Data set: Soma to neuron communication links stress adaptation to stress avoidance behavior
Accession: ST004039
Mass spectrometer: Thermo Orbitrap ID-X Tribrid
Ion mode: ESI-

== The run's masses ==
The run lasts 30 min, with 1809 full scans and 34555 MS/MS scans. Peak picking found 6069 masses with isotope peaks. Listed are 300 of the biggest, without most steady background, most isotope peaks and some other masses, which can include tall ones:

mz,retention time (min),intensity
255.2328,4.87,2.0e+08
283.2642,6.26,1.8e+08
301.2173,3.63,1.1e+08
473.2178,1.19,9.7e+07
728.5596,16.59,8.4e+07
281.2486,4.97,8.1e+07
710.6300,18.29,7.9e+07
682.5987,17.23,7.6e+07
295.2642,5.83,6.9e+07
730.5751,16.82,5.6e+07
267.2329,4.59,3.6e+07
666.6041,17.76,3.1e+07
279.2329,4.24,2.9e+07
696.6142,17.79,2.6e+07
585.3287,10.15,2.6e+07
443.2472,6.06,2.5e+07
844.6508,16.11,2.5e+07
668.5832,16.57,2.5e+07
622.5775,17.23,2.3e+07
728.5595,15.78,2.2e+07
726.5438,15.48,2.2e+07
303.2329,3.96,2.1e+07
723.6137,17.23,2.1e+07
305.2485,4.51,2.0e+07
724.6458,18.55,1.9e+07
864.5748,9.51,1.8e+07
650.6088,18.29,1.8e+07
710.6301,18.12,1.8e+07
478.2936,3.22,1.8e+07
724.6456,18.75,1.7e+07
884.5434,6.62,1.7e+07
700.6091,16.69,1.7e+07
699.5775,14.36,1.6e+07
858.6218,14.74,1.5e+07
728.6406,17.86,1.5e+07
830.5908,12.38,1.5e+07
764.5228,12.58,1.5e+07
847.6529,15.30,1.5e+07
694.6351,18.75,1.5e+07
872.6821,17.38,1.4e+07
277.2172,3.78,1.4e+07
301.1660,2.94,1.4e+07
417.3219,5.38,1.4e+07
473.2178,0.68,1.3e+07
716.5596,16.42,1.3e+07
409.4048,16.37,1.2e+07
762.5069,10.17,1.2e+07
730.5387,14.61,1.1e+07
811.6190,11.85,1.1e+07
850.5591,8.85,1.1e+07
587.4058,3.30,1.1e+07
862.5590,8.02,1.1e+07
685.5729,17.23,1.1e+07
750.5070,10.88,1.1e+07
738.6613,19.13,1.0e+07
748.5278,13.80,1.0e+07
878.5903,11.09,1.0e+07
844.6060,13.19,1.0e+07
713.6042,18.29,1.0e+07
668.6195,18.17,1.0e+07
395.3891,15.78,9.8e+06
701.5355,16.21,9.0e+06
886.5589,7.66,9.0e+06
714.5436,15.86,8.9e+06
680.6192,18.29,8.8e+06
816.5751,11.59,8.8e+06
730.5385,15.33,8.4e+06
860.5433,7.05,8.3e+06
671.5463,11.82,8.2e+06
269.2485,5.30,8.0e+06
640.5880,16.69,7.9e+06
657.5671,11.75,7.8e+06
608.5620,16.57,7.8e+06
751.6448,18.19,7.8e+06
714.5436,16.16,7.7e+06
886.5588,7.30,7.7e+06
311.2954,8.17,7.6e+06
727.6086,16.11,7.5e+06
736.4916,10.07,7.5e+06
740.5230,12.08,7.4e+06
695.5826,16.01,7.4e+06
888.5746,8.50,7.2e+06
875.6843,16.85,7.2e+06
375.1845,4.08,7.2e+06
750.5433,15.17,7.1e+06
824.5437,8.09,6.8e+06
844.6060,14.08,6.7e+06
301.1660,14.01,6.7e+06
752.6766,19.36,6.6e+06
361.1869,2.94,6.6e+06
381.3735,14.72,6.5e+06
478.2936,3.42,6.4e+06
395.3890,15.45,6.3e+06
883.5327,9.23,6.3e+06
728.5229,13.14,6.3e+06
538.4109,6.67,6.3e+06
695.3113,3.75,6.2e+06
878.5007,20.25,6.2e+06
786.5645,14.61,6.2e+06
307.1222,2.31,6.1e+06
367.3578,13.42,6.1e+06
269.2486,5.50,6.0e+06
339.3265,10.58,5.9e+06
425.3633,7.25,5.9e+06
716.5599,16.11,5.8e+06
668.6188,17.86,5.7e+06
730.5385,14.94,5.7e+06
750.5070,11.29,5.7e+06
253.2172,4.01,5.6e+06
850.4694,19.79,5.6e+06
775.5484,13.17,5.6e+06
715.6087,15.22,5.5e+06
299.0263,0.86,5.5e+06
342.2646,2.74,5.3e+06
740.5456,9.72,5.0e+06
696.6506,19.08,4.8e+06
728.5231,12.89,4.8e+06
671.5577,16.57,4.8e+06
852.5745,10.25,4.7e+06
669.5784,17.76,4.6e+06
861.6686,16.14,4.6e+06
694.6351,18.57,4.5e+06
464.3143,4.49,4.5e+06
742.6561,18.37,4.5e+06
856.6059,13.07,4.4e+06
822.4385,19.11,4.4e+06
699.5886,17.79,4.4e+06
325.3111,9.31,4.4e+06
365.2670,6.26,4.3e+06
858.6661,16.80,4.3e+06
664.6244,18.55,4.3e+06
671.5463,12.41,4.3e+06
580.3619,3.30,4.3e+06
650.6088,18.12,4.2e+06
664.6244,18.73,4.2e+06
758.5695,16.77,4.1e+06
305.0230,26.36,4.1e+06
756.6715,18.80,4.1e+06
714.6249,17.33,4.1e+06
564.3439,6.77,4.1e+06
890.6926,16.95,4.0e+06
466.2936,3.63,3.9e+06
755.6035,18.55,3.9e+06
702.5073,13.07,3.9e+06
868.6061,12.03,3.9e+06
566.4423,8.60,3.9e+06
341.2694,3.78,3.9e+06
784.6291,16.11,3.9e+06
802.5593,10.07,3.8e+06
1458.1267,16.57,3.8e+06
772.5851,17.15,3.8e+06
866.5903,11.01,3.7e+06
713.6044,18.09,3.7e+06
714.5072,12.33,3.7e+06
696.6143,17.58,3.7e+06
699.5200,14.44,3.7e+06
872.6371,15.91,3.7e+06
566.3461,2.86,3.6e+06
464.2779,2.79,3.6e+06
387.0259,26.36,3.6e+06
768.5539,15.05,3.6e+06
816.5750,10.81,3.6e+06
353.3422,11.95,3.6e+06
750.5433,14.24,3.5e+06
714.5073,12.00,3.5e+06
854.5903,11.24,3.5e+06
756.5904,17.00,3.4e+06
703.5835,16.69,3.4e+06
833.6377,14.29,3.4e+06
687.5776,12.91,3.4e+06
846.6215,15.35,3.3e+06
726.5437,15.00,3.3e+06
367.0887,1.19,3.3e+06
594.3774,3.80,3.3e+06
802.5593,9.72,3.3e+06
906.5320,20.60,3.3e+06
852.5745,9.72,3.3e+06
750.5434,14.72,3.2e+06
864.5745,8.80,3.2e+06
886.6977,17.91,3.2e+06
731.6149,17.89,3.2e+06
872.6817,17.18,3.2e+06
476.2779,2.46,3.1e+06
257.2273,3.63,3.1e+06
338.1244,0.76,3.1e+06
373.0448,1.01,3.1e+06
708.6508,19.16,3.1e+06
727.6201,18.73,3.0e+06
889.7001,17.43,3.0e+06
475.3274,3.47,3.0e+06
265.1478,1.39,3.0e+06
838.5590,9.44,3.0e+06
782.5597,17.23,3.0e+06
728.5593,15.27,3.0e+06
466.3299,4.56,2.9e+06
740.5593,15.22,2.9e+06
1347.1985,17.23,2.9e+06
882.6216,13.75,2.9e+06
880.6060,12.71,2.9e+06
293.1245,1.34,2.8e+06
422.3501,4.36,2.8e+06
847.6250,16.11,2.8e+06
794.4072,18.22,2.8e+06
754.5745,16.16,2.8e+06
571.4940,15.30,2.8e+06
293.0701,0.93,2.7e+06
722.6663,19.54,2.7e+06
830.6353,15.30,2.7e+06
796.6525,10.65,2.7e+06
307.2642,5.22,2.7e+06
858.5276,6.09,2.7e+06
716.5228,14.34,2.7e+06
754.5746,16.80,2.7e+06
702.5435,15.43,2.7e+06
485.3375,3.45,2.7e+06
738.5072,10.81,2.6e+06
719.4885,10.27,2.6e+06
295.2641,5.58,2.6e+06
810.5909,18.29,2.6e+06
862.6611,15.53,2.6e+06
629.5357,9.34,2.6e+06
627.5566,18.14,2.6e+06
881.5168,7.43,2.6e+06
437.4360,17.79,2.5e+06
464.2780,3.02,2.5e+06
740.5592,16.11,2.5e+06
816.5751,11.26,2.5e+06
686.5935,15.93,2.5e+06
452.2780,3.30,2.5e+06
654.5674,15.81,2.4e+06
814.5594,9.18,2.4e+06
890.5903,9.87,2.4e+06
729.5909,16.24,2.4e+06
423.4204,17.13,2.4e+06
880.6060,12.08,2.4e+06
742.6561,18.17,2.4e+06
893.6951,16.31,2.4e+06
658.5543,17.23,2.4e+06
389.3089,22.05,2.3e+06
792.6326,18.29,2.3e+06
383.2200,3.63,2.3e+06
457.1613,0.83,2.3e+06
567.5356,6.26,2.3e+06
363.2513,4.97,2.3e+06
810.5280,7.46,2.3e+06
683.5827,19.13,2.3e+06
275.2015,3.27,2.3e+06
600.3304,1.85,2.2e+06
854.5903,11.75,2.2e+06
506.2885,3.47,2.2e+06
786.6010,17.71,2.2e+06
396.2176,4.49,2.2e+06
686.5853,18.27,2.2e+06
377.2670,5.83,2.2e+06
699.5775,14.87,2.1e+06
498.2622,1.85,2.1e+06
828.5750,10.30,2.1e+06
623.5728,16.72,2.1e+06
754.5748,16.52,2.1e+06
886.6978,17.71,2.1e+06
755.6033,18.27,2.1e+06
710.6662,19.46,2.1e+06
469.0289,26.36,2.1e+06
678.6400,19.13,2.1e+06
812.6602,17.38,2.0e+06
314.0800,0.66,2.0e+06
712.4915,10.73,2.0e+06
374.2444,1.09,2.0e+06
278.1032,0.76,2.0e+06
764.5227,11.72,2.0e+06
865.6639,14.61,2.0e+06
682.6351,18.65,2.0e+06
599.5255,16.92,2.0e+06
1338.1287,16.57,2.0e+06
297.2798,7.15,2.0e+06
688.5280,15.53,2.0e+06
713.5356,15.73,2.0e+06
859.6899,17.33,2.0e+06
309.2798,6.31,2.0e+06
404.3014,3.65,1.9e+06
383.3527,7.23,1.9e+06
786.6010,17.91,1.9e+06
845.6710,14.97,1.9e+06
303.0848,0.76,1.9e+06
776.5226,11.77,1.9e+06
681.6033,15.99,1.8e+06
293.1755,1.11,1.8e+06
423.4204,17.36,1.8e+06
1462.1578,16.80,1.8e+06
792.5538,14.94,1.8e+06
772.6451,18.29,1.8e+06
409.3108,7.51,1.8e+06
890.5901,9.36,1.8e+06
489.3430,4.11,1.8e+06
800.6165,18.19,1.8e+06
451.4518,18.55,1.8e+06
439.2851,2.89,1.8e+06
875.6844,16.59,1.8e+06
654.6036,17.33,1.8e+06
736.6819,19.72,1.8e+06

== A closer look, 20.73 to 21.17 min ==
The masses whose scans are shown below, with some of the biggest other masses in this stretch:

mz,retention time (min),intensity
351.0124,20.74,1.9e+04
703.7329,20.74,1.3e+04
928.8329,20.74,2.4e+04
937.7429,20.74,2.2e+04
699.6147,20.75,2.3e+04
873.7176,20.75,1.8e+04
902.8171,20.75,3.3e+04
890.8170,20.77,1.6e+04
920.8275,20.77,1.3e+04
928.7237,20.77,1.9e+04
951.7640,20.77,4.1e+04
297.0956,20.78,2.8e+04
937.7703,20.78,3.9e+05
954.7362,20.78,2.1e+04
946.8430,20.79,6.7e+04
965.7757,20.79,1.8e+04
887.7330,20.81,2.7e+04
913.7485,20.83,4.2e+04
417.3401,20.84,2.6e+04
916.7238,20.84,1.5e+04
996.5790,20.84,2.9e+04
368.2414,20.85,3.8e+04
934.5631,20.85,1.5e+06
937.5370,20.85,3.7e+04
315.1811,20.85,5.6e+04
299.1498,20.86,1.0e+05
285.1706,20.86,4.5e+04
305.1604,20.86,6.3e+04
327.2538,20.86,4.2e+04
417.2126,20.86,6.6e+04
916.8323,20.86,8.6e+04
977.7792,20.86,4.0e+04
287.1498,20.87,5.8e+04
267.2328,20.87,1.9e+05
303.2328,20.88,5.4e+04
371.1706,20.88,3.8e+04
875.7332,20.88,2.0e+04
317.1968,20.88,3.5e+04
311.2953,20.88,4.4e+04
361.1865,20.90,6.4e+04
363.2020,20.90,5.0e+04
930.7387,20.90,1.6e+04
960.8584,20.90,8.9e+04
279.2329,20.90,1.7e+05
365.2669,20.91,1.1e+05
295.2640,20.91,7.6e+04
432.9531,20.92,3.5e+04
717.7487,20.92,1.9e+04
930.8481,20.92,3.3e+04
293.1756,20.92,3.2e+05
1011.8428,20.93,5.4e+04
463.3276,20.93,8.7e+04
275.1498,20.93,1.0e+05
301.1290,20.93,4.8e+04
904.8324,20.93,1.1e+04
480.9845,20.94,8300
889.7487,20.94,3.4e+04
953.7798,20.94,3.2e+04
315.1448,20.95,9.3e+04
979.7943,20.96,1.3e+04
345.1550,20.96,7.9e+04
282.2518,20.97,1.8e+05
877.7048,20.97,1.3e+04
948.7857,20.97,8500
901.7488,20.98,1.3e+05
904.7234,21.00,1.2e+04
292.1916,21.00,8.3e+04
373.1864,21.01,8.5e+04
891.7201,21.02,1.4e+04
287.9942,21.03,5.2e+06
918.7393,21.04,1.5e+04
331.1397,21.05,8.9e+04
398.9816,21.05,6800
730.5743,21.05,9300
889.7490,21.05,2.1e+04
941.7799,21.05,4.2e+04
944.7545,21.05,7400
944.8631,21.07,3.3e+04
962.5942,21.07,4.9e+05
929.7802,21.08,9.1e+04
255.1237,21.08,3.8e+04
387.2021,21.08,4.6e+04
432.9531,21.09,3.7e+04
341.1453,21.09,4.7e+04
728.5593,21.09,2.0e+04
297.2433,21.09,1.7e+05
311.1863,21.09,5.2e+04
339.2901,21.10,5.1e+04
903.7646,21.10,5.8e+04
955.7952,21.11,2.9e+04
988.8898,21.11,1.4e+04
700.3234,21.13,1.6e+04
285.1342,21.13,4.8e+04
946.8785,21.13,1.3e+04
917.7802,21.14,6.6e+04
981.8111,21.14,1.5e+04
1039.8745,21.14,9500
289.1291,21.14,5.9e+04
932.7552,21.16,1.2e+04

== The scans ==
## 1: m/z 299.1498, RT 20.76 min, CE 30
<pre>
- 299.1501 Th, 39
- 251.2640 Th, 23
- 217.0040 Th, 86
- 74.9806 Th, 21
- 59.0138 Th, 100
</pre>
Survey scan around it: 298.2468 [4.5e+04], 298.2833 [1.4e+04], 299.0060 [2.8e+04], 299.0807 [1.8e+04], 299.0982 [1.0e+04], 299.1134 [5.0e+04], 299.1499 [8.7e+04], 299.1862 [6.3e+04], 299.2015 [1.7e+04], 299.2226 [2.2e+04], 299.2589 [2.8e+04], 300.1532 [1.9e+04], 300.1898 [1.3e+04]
Tentative composition C15H23O6-. A better scan would help confirm this. The spectrum may be mixed.

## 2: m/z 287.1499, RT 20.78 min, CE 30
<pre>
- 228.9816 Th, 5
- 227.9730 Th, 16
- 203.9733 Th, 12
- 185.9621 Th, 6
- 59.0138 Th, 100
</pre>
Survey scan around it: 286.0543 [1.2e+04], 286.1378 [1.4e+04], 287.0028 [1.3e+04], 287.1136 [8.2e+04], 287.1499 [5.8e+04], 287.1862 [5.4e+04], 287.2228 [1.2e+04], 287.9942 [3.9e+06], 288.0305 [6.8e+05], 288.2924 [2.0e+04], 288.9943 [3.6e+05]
Tentative composition C14H23O6-. The spectrum may be mixed.
Assigned peaks:
- 59.0138: C2H3O2-

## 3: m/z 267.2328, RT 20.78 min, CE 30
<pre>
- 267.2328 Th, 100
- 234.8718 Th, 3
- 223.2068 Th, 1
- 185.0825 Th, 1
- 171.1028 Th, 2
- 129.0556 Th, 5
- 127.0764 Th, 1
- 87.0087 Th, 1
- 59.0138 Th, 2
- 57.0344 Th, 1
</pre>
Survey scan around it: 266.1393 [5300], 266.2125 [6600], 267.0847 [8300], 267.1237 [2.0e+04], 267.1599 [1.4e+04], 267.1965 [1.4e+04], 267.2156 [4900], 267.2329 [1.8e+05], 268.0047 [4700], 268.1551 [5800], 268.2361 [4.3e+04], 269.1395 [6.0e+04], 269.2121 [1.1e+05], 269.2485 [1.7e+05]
Tentative composition C17H31O2-. A better scan would help confirm this.

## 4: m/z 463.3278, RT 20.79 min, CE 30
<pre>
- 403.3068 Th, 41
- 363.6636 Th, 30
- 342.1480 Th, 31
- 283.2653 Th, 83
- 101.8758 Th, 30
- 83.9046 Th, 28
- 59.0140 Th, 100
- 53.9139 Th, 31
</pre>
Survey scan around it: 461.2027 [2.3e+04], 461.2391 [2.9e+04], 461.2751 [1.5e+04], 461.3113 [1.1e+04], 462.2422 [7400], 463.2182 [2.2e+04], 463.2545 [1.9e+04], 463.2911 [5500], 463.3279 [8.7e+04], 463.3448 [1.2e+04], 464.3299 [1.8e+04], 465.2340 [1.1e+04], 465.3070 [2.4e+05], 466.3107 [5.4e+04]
Ion formula C24H47O8-; adduct and structure open. A better scan would help confirm this.

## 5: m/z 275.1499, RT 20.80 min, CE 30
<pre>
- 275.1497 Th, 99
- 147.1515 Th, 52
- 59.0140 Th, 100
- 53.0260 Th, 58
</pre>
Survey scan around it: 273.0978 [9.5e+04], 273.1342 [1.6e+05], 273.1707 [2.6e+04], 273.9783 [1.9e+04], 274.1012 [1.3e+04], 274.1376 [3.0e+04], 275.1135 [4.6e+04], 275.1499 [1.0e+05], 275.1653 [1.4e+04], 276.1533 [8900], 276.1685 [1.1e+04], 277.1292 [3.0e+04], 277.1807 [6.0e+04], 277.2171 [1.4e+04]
Ion formula C13H23O6-; adduct and structure open. A better scan would help confirm this.

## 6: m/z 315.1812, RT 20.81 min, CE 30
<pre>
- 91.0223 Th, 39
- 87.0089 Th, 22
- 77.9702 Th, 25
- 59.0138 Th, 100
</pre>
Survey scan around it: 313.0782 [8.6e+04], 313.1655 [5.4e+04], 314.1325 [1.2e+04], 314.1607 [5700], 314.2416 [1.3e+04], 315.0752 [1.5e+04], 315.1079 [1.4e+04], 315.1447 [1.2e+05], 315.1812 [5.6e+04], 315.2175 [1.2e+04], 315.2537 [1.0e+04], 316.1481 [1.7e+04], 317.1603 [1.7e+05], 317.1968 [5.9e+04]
Ion formula C16H27O6-; adduct and structure open. A better scan would help confirm this. The spectrum may be mixed.
Assigned peaks:
- 87.0089: C3H3O3-
- 59.0138: C2H3O2-

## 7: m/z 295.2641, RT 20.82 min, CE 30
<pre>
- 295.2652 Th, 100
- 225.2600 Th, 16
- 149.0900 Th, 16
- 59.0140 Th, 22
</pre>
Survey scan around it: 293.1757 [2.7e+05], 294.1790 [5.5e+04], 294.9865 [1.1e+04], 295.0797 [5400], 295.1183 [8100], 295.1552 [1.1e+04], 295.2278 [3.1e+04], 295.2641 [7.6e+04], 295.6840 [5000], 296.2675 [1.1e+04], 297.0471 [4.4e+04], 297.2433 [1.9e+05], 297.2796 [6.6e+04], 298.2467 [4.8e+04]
Ion formula C19H35O2-; adduct and structure open. A better scan would help confirm this.

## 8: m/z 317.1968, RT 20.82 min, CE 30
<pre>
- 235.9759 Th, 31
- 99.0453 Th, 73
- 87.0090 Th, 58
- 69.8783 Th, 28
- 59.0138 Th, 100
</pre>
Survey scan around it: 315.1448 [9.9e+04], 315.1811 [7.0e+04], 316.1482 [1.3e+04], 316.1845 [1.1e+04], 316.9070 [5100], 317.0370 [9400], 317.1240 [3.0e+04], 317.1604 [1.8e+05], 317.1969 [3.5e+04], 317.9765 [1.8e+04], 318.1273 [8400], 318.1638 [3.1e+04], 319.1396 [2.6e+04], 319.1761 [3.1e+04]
Tentative composition C16H29O6-. The spectrum may be mixed.
Assigned peaks:
- 99.0453: C5H7O2-
- 87.0090: C3H3O3-
- 59.0138: C2H3O2-

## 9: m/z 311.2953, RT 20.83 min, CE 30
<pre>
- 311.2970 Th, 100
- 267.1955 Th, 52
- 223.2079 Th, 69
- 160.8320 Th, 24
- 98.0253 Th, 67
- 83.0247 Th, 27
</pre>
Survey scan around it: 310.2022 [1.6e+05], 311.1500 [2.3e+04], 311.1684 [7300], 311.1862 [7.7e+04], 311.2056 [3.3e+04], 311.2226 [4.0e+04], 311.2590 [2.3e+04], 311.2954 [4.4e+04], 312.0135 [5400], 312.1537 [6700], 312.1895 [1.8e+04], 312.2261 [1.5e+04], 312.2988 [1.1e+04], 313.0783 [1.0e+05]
Ion formula C20H39O2-; adduct and structure open. A better scan would help confirm this. The spectrum may be mixed.

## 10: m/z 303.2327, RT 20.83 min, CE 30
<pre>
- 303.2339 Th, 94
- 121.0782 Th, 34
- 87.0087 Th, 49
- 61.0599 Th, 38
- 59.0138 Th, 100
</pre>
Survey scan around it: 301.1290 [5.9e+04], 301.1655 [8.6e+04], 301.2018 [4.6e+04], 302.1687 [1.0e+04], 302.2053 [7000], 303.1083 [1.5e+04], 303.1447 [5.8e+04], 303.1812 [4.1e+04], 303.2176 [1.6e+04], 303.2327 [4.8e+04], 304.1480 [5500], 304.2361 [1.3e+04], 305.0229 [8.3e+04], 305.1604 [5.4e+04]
Ion formula C20H31O2-; adduct and structure open. A better scan would help confirm this. The spectrum may be mixed.

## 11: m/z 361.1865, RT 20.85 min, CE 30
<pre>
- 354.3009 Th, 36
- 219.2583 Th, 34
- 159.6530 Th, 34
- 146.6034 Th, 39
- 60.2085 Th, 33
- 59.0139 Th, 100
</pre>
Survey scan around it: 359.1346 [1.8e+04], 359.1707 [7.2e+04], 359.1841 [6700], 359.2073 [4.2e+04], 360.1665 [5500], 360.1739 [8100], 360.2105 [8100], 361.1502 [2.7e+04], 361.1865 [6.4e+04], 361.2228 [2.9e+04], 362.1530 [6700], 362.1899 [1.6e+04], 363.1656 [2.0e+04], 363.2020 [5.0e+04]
Tentative composition C17H29O8-. Much of the strong signal is not assigned to this ion.

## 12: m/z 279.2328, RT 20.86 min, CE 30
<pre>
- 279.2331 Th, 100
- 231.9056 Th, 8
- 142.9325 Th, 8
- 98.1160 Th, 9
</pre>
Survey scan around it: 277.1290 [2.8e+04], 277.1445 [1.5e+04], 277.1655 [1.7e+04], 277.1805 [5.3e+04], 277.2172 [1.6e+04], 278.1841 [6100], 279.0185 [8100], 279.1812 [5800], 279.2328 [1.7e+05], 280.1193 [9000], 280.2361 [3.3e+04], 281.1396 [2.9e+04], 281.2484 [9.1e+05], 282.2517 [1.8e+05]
Ion formula C18H31O2-; adduct and structure open. A better scan would help confirm this.

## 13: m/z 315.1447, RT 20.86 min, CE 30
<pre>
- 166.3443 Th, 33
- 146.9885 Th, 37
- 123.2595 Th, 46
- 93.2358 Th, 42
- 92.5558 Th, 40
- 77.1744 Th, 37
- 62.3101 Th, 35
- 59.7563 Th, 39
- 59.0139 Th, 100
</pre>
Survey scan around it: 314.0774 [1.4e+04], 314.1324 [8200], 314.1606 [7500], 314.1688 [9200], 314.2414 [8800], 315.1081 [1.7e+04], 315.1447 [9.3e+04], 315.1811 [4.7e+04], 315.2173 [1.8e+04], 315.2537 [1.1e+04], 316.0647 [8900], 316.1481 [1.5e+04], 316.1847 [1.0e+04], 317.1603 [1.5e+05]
Tentative composition C15H23O7-. A better scan would help confirm this. Much of the strong signal is not assigned to this ion.

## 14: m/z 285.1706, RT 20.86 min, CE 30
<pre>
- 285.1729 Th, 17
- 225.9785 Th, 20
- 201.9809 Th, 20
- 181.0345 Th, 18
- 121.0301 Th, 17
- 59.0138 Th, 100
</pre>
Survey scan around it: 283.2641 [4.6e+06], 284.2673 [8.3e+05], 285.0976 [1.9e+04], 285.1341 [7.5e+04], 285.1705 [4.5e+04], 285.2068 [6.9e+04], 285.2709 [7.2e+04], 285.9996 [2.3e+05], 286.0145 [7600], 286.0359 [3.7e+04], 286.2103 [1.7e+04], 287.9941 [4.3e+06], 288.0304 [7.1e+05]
Tentative composition C15H25O5-. The spectrum may be mixed.
Assigned peaks:
- 285.1729: precursor
- 121.0301: C7H5O2-
- 59.0138: C2H3O2-

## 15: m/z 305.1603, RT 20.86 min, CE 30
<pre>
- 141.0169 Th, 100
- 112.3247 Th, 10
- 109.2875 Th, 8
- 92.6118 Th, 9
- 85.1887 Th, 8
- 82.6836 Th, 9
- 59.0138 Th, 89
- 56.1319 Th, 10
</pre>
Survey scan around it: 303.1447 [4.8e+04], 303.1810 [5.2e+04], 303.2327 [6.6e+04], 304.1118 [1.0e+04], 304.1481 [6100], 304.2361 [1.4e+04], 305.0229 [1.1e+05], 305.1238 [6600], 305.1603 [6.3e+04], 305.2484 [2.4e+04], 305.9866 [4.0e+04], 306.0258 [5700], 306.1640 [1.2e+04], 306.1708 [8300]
Tentative composition C14H25O7-. A better scan would help confirm this. Much of the strong signal is not assigned to this ion. The spectrum may be mixed.

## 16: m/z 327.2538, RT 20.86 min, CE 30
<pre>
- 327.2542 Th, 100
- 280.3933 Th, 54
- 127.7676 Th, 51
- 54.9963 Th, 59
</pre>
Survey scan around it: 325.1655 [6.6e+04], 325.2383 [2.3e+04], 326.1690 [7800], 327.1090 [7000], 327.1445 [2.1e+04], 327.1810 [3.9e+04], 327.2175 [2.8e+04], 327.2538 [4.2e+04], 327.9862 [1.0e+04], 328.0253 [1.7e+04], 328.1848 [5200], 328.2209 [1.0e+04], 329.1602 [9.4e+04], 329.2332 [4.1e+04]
Tentative composition C19H35O4-. A better scan would help confirm this. Much of the strong signal is not assigned to this ion. The spectrum may be mixed.

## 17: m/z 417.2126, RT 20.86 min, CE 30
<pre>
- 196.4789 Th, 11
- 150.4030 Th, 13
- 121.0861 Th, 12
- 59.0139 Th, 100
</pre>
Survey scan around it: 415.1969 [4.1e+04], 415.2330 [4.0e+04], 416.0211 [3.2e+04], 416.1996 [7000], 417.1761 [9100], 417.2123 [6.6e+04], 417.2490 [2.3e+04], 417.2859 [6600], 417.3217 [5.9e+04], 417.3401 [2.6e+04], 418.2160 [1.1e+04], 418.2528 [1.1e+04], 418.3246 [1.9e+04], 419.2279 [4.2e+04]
Tentative composition C20H33O9-. A better scan would help confirm this. The spectrum may be mixed.
Assigned peaks:
- 121.0861: C5H13O3-
- 59.0139: C2H3O2-

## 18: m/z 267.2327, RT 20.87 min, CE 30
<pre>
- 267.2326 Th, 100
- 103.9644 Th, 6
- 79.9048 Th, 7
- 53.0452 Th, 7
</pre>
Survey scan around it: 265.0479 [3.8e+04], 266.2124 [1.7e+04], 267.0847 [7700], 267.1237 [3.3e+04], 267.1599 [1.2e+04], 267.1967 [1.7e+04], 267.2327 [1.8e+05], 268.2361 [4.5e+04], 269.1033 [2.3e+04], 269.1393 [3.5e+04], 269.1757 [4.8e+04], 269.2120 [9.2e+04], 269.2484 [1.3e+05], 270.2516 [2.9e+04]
Tentative composition C17H31O2-. A better scan would help confirm this.

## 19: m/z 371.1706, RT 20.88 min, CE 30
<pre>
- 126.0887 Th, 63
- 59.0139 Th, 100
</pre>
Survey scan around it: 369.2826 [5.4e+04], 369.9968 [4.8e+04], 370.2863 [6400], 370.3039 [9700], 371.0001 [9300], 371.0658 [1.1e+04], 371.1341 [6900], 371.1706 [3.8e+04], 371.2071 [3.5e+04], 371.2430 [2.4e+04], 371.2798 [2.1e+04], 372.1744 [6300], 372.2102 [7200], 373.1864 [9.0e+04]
Tentative composition C18H27O8-. This ion alone may not settle the call. The spectrum may be mixed.
Assigned peaks:
- 59.0139: C2H3O2-

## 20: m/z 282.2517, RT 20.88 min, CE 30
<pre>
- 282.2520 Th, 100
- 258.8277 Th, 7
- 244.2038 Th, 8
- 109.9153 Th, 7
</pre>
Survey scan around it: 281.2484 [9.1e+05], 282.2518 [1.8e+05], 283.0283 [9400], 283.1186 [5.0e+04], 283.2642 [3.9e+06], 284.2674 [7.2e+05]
Tentative composition C18H33O2-. What was isolated is the M+1 isotope of that ion.

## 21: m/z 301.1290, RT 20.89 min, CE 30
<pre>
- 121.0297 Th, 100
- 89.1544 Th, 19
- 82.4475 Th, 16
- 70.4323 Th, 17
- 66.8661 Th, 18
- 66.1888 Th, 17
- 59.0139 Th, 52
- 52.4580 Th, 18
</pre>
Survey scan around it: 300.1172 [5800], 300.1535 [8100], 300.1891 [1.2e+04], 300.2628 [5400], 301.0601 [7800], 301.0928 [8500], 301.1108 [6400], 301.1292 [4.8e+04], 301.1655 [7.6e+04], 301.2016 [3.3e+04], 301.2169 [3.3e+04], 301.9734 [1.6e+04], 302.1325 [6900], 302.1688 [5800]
Ion formula C14H21O7-; adduct and structure open. A better scan would help confirm this. The spectrum may be mixed.
Assigned peaks:
- 121.0297: C7H5O2-
- 59.0139: C2H3O2-

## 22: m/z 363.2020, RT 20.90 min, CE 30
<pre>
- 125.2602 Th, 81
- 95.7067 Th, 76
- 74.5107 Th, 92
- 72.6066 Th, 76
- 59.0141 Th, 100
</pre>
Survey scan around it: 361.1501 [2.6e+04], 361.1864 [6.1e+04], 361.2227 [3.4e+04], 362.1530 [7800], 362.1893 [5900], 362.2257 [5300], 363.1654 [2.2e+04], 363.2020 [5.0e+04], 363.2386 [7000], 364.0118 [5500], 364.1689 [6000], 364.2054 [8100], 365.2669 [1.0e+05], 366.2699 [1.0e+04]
Tentative composition C17H31O8-. A better scan would help confirm this. Much of the strong signal is not assigned to this ion.

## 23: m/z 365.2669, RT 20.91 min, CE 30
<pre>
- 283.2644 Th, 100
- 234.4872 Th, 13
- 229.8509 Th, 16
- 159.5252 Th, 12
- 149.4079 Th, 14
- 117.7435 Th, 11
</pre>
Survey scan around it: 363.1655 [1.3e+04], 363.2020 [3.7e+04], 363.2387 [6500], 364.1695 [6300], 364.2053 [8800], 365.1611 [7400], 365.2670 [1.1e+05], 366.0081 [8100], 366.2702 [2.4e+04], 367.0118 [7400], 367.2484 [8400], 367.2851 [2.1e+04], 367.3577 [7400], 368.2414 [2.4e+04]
Tentative composition C20H38NaO4-. This ion alone may not settle the call.
Assigned peaks:
- 283.2644: C18H35O2- (loss of C2H3NaO2)

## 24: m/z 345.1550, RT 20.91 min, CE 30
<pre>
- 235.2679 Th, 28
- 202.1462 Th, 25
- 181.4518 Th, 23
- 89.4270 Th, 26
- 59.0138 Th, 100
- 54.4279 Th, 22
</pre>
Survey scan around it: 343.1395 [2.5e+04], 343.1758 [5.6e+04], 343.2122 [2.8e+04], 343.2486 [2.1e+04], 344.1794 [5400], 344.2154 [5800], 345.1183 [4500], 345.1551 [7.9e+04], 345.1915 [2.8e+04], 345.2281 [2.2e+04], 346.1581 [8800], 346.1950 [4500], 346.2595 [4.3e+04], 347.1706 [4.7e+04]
Tentative composition C16H25O8-. Much of the strong signal is not assigned to this ion.

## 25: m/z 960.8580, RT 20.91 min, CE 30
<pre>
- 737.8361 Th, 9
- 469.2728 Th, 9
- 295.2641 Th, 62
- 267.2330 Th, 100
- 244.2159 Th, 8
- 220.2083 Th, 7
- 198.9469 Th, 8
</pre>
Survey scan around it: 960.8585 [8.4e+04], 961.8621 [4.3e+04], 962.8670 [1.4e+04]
Tentative composition C60H114NO7-. A better scan would help confirm this.
Assigned peaks:
- 295.2641: C19H35O2-
- 267.2330: C17H31O2-

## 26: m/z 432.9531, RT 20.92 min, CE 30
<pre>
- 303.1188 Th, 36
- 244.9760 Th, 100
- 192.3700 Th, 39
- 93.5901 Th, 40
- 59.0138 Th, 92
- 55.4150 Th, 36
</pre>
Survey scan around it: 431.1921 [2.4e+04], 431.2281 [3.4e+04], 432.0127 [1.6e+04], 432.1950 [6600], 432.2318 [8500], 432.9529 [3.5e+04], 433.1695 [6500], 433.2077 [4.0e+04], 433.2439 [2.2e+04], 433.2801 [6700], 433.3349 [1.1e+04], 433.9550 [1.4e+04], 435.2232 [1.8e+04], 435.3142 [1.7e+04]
Reads as inorganic or metal-containing ion. A better scan would help confirm this. The spectrum may be mixed.

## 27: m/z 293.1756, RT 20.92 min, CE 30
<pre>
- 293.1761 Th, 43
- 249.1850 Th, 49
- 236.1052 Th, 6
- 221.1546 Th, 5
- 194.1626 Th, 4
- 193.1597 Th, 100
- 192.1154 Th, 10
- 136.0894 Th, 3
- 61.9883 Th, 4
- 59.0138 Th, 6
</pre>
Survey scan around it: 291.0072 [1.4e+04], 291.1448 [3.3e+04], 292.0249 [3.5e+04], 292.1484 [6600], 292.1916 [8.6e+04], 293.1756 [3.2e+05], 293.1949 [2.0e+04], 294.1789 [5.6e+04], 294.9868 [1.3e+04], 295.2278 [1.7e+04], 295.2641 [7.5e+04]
Ion C17H25O4-, likely [M-H]- of C17H26O4; structure open.
Assigned peaks:
- 293.1761: precursor
- 249.1850: C16H25O2- (loss of CO2)
- 221.1546: C14H21O2- (loss of C3H4O2)
- 193.1597: C13H21O-
- 192.1154: C12H16O2-•
- 59.0138: C2H3O2-

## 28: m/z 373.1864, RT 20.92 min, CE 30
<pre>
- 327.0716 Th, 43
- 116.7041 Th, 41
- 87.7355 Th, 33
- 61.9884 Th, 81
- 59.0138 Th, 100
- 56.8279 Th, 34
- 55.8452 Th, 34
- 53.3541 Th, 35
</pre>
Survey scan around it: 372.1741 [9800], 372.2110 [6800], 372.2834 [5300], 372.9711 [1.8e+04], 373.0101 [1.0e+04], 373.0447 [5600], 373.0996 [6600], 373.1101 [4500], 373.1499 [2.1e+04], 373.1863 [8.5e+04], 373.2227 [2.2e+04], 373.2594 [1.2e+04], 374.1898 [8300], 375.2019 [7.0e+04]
Tentative composition C18H29O8-. Much of the strong signal is not assigned to this ion. The spectrum may be mixed.

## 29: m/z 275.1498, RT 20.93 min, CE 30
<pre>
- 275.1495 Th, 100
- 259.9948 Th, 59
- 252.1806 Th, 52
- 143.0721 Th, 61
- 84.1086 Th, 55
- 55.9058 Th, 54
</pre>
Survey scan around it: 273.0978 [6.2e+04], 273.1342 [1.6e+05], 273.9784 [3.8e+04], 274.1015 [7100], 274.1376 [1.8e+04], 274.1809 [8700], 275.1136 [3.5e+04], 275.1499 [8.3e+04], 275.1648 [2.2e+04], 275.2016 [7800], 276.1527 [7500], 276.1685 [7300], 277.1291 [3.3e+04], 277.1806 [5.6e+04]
Tentative composition C13H23O6-. A better scan would help confirm this. Much of the strong signal is not assigned to this ion.

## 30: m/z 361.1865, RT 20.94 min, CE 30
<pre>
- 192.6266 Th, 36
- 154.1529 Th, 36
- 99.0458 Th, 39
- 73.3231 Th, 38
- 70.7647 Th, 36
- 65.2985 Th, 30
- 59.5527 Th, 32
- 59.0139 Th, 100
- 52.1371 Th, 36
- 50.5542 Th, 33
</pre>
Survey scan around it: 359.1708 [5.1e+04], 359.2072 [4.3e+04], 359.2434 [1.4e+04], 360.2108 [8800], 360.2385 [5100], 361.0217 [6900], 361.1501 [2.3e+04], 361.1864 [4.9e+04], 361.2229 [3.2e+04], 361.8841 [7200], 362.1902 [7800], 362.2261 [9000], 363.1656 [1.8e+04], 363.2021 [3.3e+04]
Ion formula C17H29O8-; adduct and structure open. Much of the strong signal is not assigned to this ion. The spectrum may be mixed.

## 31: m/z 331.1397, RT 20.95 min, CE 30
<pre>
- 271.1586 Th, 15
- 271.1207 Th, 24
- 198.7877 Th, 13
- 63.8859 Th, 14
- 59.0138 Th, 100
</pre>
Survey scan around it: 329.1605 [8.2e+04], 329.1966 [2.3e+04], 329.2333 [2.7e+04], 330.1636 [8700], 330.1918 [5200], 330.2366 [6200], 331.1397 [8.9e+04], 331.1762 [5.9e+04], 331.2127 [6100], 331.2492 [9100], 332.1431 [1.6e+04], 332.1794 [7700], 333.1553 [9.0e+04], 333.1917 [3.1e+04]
Tentative composition C15H23O8-.
Assigned peaks:
- 59.0138: C2H3O2-

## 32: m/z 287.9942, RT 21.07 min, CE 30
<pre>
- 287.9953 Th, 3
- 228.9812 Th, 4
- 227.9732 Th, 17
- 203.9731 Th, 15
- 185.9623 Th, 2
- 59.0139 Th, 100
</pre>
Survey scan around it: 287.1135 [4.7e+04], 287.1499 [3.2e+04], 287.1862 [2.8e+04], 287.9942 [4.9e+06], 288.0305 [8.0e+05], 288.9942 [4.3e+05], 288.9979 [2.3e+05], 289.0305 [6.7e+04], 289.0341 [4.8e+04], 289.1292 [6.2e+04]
Tentative formulas, best first: C8H8N3O5P2- 0.63; C6H11NO8PS- 0.13. If right, neutral C8H9N3O5P2, [M-H]-. If C8H8N3O5P2-: assigned ions: 227.9732 C6H4N3O3P2-, 203.9731 C4H4N3O3P2-, 59.0139 C2H3O2-. Neutral losses: C2H4O2 to 227.9732.

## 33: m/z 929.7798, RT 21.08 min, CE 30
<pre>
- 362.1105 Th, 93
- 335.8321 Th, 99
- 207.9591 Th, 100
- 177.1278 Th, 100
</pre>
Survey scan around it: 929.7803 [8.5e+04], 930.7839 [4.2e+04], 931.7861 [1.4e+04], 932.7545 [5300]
Tentative composition C58H105O8-. A better scan would help confirm this. Much of the strong signal is not assigned to this ion.

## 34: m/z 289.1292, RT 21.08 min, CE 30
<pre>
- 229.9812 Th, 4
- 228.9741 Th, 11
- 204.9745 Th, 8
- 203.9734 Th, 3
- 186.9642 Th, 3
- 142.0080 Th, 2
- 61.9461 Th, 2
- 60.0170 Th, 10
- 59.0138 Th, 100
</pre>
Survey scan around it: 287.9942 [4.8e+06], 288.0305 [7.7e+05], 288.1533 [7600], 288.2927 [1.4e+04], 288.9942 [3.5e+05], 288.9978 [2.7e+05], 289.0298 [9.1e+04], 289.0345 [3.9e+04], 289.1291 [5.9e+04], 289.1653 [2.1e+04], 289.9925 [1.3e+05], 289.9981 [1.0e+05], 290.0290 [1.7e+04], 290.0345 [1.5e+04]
Tentative composition C13H21O7-. This ion alone may not settle the call. The spectrum may be mixed.
Assigned peaks:
- 59.0138: C2H3O2-

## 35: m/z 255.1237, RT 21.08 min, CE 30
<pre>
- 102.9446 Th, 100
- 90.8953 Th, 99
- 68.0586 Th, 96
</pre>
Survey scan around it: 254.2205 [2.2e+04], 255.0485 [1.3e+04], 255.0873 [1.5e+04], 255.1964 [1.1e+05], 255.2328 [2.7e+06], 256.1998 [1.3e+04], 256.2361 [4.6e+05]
Tentative composition C13H19O5-. A better scan would help confirm this. The spectrum may be mixed.

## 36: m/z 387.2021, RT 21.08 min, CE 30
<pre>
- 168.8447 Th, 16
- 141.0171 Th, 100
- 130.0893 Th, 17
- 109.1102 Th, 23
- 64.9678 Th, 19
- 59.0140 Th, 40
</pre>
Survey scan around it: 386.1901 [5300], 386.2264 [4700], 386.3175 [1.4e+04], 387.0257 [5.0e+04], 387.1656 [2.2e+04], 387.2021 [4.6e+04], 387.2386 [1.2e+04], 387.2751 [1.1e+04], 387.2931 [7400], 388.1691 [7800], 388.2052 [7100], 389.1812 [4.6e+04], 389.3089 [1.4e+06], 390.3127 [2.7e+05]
Tentative composition C19H31O8-. A better scan would help confirm this. Much of the strong signal is not assigned to this ion. The spectrum may be mixed.

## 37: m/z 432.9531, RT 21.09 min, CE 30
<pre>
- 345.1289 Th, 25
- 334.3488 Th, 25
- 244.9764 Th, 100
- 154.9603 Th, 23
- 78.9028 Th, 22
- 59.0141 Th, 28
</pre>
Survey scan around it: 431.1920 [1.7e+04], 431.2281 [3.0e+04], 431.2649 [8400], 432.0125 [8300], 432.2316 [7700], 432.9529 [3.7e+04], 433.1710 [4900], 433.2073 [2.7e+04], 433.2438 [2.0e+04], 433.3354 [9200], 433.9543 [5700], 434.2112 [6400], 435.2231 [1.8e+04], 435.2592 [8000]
Reads as inorganic or metal-containing ion. A better scan would help confirm this. The spectrum may be mixed.

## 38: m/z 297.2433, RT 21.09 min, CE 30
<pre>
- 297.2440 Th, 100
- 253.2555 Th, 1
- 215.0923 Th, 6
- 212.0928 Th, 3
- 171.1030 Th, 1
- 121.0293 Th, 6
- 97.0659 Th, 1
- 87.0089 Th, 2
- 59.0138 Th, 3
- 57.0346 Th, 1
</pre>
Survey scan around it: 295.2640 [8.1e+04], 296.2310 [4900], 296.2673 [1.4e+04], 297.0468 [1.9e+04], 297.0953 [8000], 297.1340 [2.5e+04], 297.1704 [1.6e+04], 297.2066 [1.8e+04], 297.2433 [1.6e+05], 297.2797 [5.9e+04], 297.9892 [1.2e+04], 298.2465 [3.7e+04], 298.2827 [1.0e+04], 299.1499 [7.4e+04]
Ion formula C18H33O3-; adduct and structure open. The spectrum may be mixed.

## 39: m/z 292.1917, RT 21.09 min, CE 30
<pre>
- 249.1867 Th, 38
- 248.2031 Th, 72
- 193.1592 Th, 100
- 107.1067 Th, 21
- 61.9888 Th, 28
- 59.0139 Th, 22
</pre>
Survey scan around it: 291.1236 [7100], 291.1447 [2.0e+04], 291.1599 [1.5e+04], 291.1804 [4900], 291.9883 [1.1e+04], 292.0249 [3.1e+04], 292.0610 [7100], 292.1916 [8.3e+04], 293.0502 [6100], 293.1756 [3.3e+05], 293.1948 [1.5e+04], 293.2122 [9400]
Ion formula C17H26NO3-; adduct and structure open. A better scan would help confirm this.
Assigned peaks:
- 249.1867: C16H25O2- (loss of HNCO)
- 193.1592: C13H21O- (loss of C4H5NO2)
- 59.0139: C2H3O2-

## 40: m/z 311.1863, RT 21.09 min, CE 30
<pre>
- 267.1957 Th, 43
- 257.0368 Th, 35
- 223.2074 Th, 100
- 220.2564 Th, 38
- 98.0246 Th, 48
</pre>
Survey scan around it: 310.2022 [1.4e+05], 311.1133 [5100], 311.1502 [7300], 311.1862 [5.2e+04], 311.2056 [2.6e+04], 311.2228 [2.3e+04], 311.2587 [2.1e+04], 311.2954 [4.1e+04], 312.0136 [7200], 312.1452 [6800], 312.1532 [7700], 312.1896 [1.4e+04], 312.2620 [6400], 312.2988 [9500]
Tentatively COC(C)(C)CCCC(C)CC=C(C(=O)O)C(C)=CC(=O)O (C17H28O5, [M-H]-). The spectrum may be mixed.
Assigned peaks:
- 267.1957: C16H27O3- (loss of CO2)
- 223.2074: C15H27O- (loss of C2O4)
Candidates for C17H28O5 [M-H]-, with the chance of each:
- COC(C)(C)CCCC(C)CC=C(C(=O)O)C(C)=CC(=O)O (0.52)
- not listed (0.48)

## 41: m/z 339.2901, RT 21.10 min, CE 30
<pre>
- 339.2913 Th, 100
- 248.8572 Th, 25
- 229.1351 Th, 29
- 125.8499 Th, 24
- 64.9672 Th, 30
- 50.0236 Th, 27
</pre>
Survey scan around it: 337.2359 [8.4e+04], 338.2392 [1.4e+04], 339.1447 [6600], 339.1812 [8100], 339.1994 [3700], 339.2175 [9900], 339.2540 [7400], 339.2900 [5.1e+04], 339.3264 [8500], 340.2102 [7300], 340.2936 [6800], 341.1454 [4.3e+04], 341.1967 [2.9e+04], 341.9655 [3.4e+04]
Tentative composition C21H39O3-. A better scan would help confirm this. Much of the strong signal is not assigned to this ion.

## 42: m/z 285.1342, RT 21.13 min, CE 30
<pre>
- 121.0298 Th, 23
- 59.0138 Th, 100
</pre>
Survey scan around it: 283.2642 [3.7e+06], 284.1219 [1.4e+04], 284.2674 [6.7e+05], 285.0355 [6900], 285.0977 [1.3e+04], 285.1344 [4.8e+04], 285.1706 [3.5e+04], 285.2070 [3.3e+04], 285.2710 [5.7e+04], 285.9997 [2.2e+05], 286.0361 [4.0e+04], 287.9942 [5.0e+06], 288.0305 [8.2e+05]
Tentative composition C14H21O6-. A better scan would help confirm this. The spectrum may be mixed.
Assigned peaks:
- 121.0298: C7H5O2-
- 59.0138: C2H3O2-

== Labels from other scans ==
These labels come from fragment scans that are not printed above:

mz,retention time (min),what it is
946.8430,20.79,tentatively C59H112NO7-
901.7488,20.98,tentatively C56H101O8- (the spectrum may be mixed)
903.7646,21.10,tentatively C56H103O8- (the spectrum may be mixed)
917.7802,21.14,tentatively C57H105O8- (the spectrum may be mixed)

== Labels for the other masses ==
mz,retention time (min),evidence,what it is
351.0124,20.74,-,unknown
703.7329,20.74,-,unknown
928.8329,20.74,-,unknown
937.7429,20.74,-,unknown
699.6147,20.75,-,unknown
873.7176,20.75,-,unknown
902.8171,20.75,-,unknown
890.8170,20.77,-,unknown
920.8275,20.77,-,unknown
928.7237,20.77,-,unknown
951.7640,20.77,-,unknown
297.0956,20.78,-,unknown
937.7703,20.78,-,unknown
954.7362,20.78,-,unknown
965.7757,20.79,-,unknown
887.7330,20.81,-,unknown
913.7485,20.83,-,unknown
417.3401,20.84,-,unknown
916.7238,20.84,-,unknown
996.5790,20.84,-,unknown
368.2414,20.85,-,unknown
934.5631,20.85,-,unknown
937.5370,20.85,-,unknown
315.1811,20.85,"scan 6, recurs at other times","probably C16H27O6- (the spectrum may be mixed) (perhaps background, or a peak's tail)"
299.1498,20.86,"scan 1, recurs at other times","tentatively C15H23O6- (the spectrum may be mixed) (perhaps background, or a peak's tail)"
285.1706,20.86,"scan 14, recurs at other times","tentatively C15H25O5- (the spectrum may be mixed) (perhaps background, or a peak's tail)"
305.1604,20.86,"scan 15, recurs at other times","tentatively C14H25O7- (the spectrum may be mixed) (perhaps background, or a peak's tail)"
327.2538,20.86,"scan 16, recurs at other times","tentatively C19H35O4- (the spectrum may be mixed) (perhaps background, or a peak's tail)"
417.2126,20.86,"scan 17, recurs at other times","tentatively C20H33O9- (the spectrum may be mixed) (perhaps background, or a peak's tail)"
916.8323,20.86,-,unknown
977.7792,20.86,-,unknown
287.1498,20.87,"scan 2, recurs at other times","tentatively C14H23O6- (the spectrum may be mixed) (perhaps background, or a peak's tail)"
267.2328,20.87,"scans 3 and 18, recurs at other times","tentatively C17H31O2- (perhaps background, or a peak's tail)"
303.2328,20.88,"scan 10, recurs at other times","probably C20H31O2- (the spectrum may be mixed) (perhaps background, or a peak's tail)"
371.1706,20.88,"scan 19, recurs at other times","tentatively C18H27O8- (the spectrum may be mixed) (perhaps background, or a peak's tail)"
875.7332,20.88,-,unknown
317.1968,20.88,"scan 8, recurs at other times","tentatively C16H29O6- (the spectrum may be mixed) (perhaps background, or a peak's tail)"
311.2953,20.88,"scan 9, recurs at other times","probably C20H39O2- (the spectrum may be mixed) (perhaps background, or a peak's tail)"
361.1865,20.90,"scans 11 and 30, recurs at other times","tentatively C17H29O8- (the spectrum may be mixed) (perhaps background, or a peak's tail)"
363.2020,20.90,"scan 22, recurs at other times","tentatively C17H31O8- (the spectrum may be mixed) (perhaps background, or a peak's tail)"
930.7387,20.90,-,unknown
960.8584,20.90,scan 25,tentatively C60H114NO7-
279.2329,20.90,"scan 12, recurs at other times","probably C18H31O2- (perhaps background, or a peak's tail)"
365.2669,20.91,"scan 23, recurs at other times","tentatively C20H38NaO4- (perhaps background, or a peak's tail)"
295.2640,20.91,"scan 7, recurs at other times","probably C19H35O2- (perhaps background, or a peak's tail)"
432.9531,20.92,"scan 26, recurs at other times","probably an inorganic or metal-containing ion (perhaps background, or a peak's tail)"
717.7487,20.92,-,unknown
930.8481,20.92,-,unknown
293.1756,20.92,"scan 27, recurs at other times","probably C17H26O4 [M-H]- (perhaps background, or a peak's tail)"
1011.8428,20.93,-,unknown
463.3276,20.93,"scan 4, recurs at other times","probably C24H47O8- (perhaps background, or a peak's tail)"
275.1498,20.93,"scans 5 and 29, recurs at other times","probably C13H23O6- (perhaps background, or a peak's tail)"
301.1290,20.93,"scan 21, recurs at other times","probably C14H21O7- (the spectrum may be mixed) (perhaps background, or a peak's tail)"
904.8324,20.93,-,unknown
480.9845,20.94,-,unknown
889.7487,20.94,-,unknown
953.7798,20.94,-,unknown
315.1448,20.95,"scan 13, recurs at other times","tentatively C15H23O7- (the spectrum may be mixed) (perhaps background, or a peak's tail)"
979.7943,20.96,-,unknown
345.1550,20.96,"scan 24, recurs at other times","tentatively C16H25O8- (the spectrum may be mixed) (perhaps background, or a peak's tail)"
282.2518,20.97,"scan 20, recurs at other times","perhaps an isotope peak of C18H33O2- (perhaps background, or a peak's tail)"
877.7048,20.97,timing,probably [M+Cl]- of the molecule that gives 901.7488 (tentatively C54H98O6)
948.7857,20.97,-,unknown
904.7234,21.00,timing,probably [M+NO3]- of the molecule that gives 901.7488 (tentatively C54H98O6)
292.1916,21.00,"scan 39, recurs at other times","probably C17H26NO3- (perhaps background, or a peak's tail)"
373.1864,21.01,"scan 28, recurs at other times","tentatively C18H29O8- (the spectrum may be mixed) (perhaps background, or a peak's tail)"
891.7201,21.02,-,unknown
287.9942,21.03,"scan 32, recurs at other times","unknown (perhaps background, or a peak's tail)"
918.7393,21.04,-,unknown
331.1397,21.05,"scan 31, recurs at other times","tentatively C15H23O8- (perhaps background, or a peak's tail)"
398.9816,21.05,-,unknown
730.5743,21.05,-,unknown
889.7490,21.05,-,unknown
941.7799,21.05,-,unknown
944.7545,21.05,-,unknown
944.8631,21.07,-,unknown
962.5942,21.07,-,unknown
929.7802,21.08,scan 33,tentatively C58H105O8- (the spectrum may be mixed)
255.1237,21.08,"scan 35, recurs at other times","tentatively C13H19O5- (the spectrum may be mixed) (perhaps background, or a peak's tail)"
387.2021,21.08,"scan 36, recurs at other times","tentatively C19H31O8- (the spectrum may be mixed) (perhaps background, or a peak's tail)"
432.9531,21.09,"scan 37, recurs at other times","probably an inorganic or metal-containing ion (perhaps background, or a peak's tail)"
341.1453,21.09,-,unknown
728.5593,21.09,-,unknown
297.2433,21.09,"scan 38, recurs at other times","probably C18H33O3- (the spectrum may be mixed) (perhaps background, or a peak's tail)"
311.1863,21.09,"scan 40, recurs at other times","tentatively COC(C)(C)CCCC(C)CC=C(C(=O)O)C(C)=CC(=O)O, C17H28O5 [M-H]- (the spectrum may be mixed) (perhaps background, or a peak's tail)"
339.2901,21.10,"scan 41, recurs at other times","tentatively C21H39O3- (the spectrum may be mixed) (perhaps background, or a peak's tail)"
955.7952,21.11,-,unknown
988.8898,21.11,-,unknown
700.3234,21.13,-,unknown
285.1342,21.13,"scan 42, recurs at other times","tentatively C14H21O6- (the spectrum may be mixed) (perhaps background, or a peak's tail)"
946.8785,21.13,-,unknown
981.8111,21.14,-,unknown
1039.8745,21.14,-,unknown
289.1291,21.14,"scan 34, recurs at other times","tentatively C13H21O7- (the spectrum may be mixed) (perhaps background, or a peak's tail)"
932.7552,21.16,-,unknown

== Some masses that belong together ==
- At 20.98 min, 3 masses probably come from one molecule, C54H98O6: 901.7488 [M+CH3COO]-, 877.7048 [M+Cl]- and 904.7234 [M+NO3]-.